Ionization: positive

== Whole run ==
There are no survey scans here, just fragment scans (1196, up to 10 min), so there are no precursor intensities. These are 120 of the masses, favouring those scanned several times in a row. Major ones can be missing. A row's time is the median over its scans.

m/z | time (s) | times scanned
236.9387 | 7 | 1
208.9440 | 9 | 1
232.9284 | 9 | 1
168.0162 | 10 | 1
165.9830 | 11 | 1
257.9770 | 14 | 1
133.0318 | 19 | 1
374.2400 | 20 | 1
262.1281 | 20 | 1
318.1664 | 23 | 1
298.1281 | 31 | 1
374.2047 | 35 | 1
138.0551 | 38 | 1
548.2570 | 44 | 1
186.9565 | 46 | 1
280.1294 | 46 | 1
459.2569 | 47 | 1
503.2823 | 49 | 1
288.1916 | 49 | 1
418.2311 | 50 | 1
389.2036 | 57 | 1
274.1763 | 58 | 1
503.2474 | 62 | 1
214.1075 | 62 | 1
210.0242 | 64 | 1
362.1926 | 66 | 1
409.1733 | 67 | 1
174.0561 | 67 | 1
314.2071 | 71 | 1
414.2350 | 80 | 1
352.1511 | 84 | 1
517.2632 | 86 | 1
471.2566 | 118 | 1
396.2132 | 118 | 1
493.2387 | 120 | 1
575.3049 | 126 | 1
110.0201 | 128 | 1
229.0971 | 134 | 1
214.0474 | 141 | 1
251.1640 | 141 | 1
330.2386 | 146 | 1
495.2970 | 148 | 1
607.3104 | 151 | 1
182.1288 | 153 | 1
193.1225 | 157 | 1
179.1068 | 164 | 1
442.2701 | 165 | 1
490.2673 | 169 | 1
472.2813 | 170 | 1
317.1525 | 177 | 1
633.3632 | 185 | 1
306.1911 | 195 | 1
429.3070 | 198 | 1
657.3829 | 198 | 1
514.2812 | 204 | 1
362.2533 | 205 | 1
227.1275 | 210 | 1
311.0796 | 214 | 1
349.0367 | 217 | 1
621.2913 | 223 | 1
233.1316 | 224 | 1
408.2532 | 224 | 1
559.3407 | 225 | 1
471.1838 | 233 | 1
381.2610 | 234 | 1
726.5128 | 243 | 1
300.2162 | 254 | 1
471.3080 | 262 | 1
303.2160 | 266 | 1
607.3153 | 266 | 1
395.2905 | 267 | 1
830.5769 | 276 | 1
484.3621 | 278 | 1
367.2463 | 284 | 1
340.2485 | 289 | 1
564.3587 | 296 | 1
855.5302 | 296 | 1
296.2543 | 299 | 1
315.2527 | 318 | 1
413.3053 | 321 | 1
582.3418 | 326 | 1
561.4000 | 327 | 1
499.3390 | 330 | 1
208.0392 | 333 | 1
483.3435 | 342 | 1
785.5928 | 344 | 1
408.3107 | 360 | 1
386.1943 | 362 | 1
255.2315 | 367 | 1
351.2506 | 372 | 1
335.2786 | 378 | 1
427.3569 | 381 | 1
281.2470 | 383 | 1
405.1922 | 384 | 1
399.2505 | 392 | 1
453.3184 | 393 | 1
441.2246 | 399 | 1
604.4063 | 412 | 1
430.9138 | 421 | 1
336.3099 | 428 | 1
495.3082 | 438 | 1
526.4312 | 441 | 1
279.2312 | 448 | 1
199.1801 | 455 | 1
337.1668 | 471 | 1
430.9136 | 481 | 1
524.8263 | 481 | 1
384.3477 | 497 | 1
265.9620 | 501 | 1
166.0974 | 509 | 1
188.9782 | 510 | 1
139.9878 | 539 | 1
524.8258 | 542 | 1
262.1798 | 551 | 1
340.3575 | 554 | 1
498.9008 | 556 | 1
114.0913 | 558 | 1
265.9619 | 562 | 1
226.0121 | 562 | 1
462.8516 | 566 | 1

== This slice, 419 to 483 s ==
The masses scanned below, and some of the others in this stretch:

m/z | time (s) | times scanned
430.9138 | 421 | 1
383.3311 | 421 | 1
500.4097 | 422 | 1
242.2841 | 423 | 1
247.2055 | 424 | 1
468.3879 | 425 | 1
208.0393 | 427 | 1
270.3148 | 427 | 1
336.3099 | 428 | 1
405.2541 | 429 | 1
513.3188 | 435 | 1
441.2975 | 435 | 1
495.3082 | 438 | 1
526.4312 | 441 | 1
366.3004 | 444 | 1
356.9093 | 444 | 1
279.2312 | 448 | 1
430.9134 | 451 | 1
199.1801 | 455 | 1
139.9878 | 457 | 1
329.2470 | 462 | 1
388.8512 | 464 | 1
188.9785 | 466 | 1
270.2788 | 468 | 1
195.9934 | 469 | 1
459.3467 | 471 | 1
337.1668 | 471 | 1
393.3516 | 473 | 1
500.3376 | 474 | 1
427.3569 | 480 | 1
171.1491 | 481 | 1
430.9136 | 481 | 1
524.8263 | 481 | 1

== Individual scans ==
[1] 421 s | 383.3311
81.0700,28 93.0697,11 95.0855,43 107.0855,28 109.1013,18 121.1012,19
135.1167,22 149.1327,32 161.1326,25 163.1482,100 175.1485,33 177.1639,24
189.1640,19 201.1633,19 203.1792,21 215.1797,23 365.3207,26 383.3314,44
Composition C27H43O+; not identified further. Class: Steroids and steroid derivatives.

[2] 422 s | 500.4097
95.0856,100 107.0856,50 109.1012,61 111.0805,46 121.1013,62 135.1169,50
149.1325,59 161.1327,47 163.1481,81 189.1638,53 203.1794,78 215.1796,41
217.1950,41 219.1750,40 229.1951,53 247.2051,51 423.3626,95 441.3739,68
Ion formula probably C32H54NO3+.

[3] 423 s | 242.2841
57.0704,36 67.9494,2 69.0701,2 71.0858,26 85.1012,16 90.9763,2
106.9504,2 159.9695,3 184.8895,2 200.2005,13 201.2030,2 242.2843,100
Peaks explained: 85.1012 C6H13+, 71.0858 C5H11+, 57.0704 C4H9+. Composition C16H36N+; not identified further. Class: Organonitrogen compounds.

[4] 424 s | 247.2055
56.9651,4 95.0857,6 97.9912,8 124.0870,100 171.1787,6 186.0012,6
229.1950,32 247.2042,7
Mass differences fit H2O to 229.1950. Composition C17H27O+; not identified further. This scan alone may not settle the call.

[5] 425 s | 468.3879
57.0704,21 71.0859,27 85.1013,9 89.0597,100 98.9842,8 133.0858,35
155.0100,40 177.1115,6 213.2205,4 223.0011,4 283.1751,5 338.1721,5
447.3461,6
Likely formula C24H50O7 ([M+NH4]+, ion C24H54NO7+). Class: Organooxygen compounds.
Chance of each structure for C24H50O7 [M+NH4]+:
Hexaethylene glycol monododecyl ether, CCCCCCCCCCCCOCCOCCOCCOCCOCCOCCO (0.50)
none of these (0.50)

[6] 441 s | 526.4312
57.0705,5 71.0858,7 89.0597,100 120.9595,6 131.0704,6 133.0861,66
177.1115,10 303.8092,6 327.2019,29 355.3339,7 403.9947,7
Likely formula C27H56O8 ([M+NH4]+, ion C27H60NO8+). Class: Organooxygen compounds.
Chance of each structure for C27H56O8 [M+NH4]+:
CCCCCCCCCCCCCOCCOCCOCCOCCOCCOCCOCCO (0.19)
CCCCCCCCCCCC(C)OCCOCCOCCOCCOCCOCCOCCO (in silico) (0.10)
none of these (0.71)

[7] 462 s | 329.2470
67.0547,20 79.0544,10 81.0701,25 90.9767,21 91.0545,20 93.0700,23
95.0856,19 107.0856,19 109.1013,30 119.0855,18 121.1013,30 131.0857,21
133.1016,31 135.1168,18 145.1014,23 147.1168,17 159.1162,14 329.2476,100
Composition C22H33O2+; not identified further. Class: Fatty Acyls.

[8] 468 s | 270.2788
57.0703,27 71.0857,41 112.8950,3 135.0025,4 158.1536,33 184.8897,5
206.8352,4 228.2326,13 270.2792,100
Assigned ions: 228.2326 C14H30NO+, 158.1536 C9H20NO+, 71.0857 C5H11+, 57.0703 C4H9+. Likely formula C17H35NO ([M+H]+, ion C17H36NO+).
Chance of each structure for C17H35NO [M+H]+:
N-octylnonanamide, CCCCCCCCNC(=O)CCCCCCCC (0.14)
N,N-bis(2-ethylhexyl)formamide, CCCCC(CC)CN(C=O)CC(CC)CCCC (0.12)
N,N-dioctylformamide, CCCCCCCCN(C=O)CCCCCCCC (0.04)
7-methyl-N-octyloctanamide, CCCCCCCCNC(=O)CCCCCC(C)C (0.04)
none of these (0.66)

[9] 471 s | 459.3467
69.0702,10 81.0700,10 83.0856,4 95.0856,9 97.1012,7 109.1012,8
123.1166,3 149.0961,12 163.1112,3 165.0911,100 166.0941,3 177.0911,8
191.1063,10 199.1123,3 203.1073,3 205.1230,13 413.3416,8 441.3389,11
Composition C29H47O4+; not identified further. Class: Prenol lipids.

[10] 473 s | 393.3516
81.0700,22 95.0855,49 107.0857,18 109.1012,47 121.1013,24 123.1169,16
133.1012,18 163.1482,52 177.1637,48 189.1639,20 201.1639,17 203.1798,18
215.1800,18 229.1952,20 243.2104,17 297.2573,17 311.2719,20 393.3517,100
Fragment formulas: 177.1637 C13H21+, 163.1482 C12H19+, 121.1013 C9H13+, 109.1012 C8H13+, 95.0855 C7H11+, 81.0700 C6H9+. Composition C29H45+; not identified further.

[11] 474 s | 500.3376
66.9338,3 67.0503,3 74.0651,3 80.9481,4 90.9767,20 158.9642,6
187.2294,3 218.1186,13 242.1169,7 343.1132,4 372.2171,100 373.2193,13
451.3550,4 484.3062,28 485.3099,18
Tentative formulas, best first: C30H46NO5+, score 0.45.

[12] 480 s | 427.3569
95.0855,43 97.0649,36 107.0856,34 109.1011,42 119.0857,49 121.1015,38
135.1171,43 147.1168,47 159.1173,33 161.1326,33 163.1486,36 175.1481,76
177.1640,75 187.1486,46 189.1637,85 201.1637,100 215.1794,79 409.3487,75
Composition C29H47O2+; not identified further.

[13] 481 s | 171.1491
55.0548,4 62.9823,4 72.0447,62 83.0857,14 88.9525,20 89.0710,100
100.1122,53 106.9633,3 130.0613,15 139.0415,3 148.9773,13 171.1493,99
Fragments: 100.1122 C6H14N+, 89.0710 C3H9N2O+, 72.0447 C3H6NO+. Likely formula C9H18N2O ([M+H]+, ion C9H19N2O+).

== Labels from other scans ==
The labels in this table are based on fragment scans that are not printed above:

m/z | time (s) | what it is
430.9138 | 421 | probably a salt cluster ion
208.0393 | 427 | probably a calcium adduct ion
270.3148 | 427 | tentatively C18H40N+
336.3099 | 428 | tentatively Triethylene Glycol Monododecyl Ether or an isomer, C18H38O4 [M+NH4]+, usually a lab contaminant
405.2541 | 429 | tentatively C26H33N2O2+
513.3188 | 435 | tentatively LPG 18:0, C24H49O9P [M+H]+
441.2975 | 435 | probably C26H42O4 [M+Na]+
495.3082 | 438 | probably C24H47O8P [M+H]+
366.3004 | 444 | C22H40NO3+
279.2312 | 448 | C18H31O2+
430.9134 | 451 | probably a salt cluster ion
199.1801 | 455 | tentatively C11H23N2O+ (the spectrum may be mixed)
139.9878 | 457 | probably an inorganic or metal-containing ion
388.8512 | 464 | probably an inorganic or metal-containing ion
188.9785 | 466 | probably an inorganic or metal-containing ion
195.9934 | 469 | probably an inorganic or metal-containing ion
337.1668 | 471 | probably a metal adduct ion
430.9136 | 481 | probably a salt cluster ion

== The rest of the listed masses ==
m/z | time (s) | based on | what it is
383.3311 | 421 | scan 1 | C27H43O+
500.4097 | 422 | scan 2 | tentatively C32H54NO3+
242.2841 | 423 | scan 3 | C16H36N+
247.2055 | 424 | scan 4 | probably C17H27O+
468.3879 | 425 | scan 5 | probably C24H50O7 [M+NH4]+
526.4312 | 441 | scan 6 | probably C27H56O8 [M+NH4]+
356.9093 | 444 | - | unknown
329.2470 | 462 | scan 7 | C22H33O2+
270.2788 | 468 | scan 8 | probably C17H35NO [M+H]+
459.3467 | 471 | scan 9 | C29H47O4+
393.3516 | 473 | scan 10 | C29H45+
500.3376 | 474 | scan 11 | unknown
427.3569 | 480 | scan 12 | C29H47O2+
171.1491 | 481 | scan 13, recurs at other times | probably C9H18N2O [M+H]+ (perhaps background, or a peak's tail)
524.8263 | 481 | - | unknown